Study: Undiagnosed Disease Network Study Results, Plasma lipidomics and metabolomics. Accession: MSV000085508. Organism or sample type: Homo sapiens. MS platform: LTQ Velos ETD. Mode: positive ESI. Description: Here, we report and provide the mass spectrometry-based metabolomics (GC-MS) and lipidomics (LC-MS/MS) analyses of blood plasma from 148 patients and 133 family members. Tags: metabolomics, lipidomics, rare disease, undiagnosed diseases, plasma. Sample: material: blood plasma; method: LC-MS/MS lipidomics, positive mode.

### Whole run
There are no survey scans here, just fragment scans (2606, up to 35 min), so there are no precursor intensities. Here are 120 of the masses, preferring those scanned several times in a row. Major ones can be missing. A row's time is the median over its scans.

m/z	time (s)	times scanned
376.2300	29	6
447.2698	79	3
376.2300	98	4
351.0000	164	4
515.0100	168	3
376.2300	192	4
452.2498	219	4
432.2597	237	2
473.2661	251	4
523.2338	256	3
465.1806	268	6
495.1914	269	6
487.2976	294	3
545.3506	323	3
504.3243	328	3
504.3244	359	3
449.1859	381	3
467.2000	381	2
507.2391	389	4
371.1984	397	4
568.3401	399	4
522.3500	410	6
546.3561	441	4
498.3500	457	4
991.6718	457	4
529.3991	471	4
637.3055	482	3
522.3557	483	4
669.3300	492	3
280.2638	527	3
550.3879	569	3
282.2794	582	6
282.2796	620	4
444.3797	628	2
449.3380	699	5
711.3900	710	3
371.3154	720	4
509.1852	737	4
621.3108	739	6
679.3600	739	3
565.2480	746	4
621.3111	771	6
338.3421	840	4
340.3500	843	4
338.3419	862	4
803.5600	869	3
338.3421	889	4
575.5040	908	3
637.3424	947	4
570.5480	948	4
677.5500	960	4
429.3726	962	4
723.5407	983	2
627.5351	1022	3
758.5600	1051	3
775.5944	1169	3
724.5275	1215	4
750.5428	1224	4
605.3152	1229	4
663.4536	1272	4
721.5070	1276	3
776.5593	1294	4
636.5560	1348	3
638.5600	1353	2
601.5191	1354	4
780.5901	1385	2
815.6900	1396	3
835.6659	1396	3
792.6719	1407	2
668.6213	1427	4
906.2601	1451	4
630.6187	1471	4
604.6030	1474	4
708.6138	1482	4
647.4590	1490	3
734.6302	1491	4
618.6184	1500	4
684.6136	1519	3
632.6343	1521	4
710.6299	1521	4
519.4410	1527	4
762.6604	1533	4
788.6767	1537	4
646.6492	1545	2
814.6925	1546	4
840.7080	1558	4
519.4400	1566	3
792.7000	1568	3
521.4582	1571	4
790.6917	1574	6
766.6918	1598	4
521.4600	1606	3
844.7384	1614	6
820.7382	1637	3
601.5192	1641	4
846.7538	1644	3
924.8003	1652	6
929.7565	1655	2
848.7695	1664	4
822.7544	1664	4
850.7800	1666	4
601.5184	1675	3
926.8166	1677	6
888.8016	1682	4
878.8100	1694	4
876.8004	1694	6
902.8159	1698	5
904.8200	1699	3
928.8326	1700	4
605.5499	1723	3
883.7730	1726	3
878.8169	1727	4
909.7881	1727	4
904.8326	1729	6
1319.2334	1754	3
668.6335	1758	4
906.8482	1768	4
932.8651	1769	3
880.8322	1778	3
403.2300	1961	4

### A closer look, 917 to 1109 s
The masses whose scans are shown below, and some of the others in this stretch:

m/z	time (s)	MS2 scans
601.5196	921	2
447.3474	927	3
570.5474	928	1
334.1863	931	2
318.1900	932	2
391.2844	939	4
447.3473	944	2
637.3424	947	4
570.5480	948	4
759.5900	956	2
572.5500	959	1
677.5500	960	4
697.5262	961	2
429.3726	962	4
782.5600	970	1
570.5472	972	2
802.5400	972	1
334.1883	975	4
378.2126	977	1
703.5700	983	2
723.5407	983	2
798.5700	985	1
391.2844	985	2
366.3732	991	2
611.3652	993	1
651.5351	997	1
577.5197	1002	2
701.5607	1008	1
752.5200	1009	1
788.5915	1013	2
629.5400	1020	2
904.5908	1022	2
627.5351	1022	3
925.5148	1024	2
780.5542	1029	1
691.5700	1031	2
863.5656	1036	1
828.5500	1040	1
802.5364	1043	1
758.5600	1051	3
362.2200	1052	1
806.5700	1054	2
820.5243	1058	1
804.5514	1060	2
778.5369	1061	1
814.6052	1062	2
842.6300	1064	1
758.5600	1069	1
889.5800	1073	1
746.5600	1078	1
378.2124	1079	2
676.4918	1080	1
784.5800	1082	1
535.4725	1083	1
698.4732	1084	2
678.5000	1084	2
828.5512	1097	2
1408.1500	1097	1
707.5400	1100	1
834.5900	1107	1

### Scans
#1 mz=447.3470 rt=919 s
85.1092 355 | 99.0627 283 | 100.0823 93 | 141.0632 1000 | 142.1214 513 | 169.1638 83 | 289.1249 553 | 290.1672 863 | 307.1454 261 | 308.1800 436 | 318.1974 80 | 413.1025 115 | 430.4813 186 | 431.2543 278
Best ion formula, uncertain: C28H47O4+. A better scan would help confirm this. Much of the strong signal is not assigned to this ion.

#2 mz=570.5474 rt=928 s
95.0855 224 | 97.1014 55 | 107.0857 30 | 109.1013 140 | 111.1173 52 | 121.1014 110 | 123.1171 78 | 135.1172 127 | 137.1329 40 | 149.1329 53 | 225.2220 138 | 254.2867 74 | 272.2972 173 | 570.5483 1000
Fragments with one fitting formula: 149.1329 C11H17+, 137.1329 C10H17+, 135.1172 C10H15+, 123.1171 C9H15+, 121.1014 C9H13+, 111.1173 C8H15+, 109.1013 C8H13+, 107.0857 C8H11+, 97.1014 C7H13+, 95.0855 C7H11+. No confident formula. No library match.

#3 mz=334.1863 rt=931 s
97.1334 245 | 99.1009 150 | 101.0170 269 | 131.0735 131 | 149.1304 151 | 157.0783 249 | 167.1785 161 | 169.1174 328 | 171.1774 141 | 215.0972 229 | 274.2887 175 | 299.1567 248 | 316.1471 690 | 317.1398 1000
Best ion formula, uncertain: C15H28NO7+. A better scan would help confirm this.

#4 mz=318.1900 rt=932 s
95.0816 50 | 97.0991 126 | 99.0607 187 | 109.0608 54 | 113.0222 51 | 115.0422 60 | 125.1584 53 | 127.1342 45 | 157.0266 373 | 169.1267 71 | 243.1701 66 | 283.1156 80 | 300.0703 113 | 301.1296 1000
Composition C15H28NO6+; not identified further. A better scan would help confirm this. Much of the strong signal is not assigned to this ion.

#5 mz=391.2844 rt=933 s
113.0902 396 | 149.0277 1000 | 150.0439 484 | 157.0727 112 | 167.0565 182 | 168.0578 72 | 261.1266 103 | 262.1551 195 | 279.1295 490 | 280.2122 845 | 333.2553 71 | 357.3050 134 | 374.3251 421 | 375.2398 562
Best ion formula, uncertain: C24H39O4+. Much of the strong signal is not assigned to this ion.

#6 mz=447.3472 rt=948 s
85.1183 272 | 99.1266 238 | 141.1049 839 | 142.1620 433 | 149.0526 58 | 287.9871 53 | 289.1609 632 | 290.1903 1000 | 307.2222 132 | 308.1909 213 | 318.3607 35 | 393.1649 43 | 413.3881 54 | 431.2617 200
Best ion formula, uncertain: C28H47O4+. A better scan would help confirm this. Much of the strong signal is not assigned to this ion.

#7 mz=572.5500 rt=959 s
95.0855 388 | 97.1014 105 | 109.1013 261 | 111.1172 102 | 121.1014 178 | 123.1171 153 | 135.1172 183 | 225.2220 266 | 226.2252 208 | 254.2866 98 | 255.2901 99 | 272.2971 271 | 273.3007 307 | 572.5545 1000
Fragments with one fitting formula: 135.1172 C10H15+, 123.1171 C9H15+, 121.1014 C9H13+, 111.1172 C8H15+, 109.1013 C8H13+, 97.1014 C7H13+, 95.0855 C7H11+. No confident formula. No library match.

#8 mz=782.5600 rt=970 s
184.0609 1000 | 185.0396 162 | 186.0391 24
A weak lead: PC 36:5, C44H78NO8P, [M+H]+. What was isolated is the M+2 isotope of that ion.

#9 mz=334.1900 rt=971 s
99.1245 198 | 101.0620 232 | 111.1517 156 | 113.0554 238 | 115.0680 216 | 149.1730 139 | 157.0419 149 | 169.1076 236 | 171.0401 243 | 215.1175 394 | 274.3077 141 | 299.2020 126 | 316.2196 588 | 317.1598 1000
No confident formula. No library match.

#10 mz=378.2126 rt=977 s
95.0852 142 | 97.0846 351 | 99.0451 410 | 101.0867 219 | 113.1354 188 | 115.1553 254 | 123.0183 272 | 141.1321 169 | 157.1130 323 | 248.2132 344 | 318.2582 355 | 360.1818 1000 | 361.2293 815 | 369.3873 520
Fragments with one fitting formula: 123.0183 C5H3N2O2+, 95.0852 C7H11+. No confident formula. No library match.

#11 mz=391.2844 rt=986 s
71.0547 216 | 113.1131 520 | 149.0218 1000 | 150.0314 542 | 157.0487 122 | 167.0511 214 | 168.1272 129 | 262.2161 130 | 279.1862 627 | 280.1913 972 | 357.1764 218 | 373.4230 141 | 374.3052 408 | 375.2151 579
Best ion formula, uncertain: C24H39O4+. A better scan would help confirm this. Much of the strong signal is not assigned to this ion.

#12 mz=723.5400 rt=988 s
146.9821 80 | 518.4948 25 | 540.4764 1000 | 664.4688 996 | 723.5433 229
A weak lead: SM 34:2;O2, C39H77N2O6P, [M+Na]+.
Peak assignments:
  146.9821 C2H5NaO4P+
  664.4688 C36H68NNaO6P+
  723.5433 precursor

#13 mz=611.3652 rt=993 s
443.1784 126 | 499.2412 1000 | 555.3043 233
Best ion formula, uncertain: C40H52O3P+. Likely class: Benzene and substituted derivatives.
Peak assignments:
  443.1784 C28H28O3P+
  499.2412 C32H36O3P+
  555.3043 C36H44O3P+
Chance of each structure for C40H51O3P [M+H]+:
  CC(C)(C)c1ccc(OP(Oc2ccc(-c3ccccc3)cc2)Oc2ccc(C(C)(C)C)cc2C(C)(C)C)c(C(C)(C)C)c1 (in silico), p=10%
  not listed, p=90%

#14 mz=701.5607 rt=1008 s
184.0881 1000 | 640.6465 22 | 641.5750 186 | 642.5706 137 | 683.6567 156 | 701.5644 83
Best ion formula, uncertain: C39H78N2O6P+. A better scan would help confirm this.

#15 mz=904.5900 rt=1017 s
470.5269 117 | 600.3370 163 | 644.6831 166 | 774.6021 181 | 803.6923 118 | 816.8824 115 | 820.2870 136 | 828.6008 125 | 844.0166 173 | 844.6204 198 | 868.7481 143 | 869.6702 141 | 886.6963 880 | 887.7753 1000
Best ion formula, uncertain: C47H87NO13P+.

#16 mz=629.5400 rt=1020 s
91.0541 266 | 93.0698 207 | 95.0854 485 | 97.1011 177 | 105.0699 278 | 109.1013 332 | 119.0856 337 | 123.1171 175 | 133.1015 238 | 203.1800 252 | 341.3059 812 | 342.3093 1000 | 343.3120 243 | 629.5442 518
Best ion formula, uncertain: C41H71O4+. What was isolated is the M+2 isotope of that ion.

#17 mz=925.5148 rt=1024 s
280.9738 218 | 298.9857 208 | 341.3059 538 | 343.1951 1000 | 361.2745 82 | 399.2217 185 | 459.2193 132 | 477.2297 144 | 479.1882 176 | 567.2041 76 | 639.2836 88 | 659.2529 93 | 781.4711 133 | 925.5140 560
Best ion formula, uncertain: C48H77O17+. A better scan would help confirm this.
Peak assignments:
  341.3059 C21H41O3+
  343.1951 C14H31O9+
  361.2745 C23H37O3+
  399.2217 C17H35O10+
  459.2193 C29H31O5+
  477.2297 C29H33O6+
  639.2836 C28H47O16+
  659.2529 C30H43O16+
  781.4711 C42H69O13+
  925.5140 precursor

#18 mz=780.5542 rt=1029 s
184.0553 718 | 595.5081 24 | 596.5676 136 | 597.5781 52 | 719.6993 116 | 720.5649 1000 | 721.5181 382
Best ion formula, uncertain: C44H79NO8P+.

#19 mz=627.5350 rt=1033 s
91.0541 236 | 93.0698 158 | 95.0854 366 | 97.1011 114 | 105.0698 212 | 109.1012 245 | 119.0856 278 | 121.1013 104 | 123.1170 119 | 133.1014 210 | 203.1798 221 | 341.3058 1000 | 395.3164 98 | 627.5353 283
Best ion formula, uncertain: C41H71O4+.
Peak assignments:
  91.0541 C7H7+
  93.0698 C7H9+
  95.0854 C7H11+
  97.1011 C7H13+
  105.0698 C8H9+
  109.1012 C8H13+
  119.0856 C9H11+
  121.1013 C9H13+
  123.1170 C9H15+
  133.1014 C10H13+
  203.1798 C15H23+
  341.3058 C21H41O3+
  395.3164 C24H43O4+
  627.5353 precursor

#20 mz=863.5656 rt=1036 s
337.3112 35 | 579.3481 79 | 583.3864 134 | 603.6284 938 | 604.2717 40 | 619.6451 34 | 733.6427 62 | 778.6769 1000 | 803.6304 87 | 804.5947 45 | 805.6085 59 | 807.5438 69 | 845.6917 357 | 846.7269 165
Best ion formula, uncertain: C45H84O13P+. A better scan would help confirm this. Much of the strong signal is not assigned to this ion.

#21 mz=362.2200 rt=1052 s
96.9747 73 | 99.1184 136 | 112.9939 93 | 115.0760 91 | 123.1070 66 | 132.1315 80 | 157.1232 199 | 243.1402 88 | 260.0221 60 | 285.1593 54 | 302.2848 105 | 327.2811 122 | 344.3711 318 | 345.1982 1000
Fragments with one fitting formula: 157.1232 C9H17O2+, 115.0760 C6H11O2+. No confident formula. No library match.

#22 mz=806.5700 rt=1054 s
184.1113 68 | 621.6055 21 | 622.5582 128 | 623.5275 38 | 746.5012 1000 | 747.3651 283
Best ion formula, uncertain: C46H81NO8P+. A better scan would help confirm this. Much of the strong signal is not assigned to this ion.

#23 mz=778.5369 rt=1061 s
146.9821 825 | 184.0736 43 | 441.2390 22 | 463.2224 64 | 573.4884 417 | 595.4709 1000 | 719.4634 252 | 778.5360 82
Best ion formula, uncertain: C42H78NNaO8P+. Likely class: Glycerophospholipids.
Peak assignments:
  146.9821 C2H5NaO4P+
  463.2224 C23H37NaO6P+
  719.4634 C39H69NaO8P+
  778.5360 precursor

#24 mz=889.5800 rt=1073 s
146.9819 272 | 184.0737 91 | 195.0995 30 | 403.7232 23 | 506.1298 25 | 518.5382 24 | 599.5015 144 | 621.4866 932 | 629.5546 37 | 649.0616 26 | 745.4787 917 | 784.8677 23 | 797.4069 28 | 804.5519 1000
Likely the lipid PI 38:3 (C47H85O13P, [M+H]+). A better scan would help confirm this.
Peak assignments:
  599.5015 C39H67O4+
  621.4866 C34H70O7P+
  804.5519 C43H81O11P+•

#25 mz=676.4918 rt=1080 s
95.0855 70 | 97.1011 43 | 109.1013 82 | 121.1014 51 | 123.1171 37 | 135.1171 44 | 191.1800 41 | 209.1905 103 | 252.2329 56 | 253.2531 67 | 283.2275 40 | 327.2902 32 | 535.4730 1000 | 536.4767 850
phosphatidylethanolamine; PE 31:1; C36H70NO8P; [M+H]+. Sum composition; the individual chains are not resolved.
Peak assignments:
  95.0855 C7H11+
  97.1011 C7H13+
  109.1013 C8H13+
  121.1014 C9H13+
  135.1171 C10H15+
  191.1800 C14H23+
  209.1905 C14H25O+
  252.2329 C16H30NO+
  253.2531 C17H33O+
  283.2275 C17H31O3+
  535.4730 C34H63O4+

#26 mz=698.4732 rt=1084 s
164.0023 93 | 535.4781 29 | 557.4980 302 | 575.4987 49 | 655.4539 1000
Elutes with scan 25, and the two masses fit one molecule, C36H70NO8P, as [M+H]+ there and [M+Na]+ here. That would make the ion C36H70NNaO8P+.

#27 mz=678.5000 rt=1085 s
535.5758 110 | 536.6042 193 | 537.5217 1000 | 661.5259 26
Best ion formula, uncertain: C44H69ClNO2+. A better scan would help confirm this.

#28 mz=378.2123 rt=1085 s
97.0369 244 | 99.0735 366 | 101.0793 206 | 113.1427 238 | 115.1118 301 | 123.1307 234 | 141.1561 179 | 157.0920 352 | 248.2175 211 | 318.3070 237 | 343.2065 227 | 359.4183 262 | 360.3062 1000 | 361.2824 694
Fragments with one fitting formula: 115.1118 C7H15O+. No confident formula. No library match.

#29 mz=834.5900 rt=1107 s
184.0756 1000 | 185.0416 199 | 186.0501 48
A weak lead: PC 40:7, C48H82NO8P, [M+H]+. What was isolated is the M+2 isotope of that ion.

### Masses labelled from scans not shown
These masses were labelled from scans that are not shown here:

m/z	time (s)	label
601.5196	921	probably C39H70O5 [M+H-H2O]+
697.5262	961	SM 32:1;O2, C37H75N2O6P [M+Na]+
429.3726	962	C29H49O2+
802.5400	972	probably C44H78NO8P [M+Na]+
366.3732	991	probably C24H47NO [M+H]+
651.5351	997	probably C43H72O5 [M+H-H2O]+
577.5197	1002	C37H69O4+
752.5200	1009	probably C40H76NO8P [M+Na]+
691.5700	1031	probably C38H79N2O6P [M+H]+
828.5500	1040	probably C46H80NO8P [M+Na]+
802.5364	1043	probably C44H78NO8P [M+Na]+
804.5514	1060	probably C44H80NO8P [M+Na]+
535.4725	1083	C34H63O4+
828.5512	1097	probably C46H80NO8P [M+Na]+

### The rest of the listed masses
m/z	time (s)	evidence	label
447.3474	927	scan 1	tentatively C28H47O4+ (the spectrum may be mixed)
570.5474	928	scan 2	unknown
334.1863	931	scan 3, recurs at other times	tentatively C15H28NO7+ (perhaps background, or a peak's tail)
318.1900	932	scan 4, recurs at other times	probably C15H28NO6+ (the spectrum may be mixed) (perhaps background, or a peak's tail)
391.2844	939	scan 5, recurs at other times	tentatively C24H39O4+ (the spectrum may be mixed) (perhaps background, or a peak's tail)
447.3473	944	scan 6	tentatively C28H47O4+ (the spectrum may be mixed)
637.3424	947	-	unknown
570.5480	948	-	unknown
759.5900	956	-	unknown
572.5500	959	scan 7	unknown
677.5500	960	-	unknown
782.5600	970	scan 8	perhaps an isotope peak of C44H79NO8P+
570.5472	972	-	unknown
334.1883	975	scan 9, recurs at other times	unknown (perhaps background, or a peak's tail)
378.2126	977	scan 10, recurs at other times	unknown (perhaps background, or a peak's tail)
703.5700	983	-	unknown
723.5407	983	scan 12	tentatively SM 34:2;O2, C39H77N2O6P [M+Na]+
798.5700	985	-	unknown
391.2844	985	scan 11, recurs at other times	tentatively C24H39O4+ (the spectrum may be mixed) (perhaps background, or a peak's tail)
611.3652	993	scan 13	tentatively C40H52O3P+
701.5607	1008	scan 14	tentatively C39H78N2O6P+
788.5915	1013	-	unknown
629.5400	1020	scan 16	perhaps an isotope peak of C41H71O4+
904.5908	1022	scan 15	tentatively C47H87NO13P+
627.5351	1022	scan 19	tentatively C41H71O4+
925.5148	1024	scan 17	tentatively C48H77O17+
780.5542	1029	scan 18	tentatively C44H79NO8P+
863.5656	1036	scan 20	tentatively C45H84O13P+ (the spectrum may be mixed)
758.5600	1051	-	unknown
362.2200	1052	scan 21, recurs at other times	unknown (perhaps background, or a peak's tail)
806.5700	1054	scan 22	tentatively C46H81NO8P+ (the spectrum may be mixed)
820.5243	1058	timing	probably [M+K]+ of the molecule that gives 804.5514 (C44H80NO8P)
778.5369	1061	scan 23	tentatively C42H78NNaO8P+
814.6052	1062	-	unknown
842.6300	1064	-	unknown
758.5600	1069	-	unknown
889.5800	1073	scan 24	likely PI 38:3, C47H85O13P [M+H]+
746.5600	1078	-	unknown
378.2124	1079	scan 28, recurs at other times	unknown (perhaps background, or a peak's tail)
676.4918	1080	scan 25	PE 31:1, C36H70NO8P [M+H]+
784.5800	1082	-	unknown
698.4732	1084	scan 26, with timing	probably [M+Na]+ of the molecule that gives 676.4918 (PE 31:1)
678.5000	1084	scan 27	tentatively C44H69ClNO2+
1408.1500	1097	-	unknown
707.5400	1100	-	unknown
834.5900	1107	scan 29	perhaps an isotope peak of C48H83NO8P+

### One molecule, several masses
- At 1060 s, 2 masses probably come from one molecule, C44H80NO8P: 804.5514 [M+Na]+ and 820.5243 [M+K]+.
- At 1080 s, 2 masses probably come from one molecule, PE 31:1 (C36H70NO8P): 676.4918 [M+H]+ and 698.4732 [M+Na]+.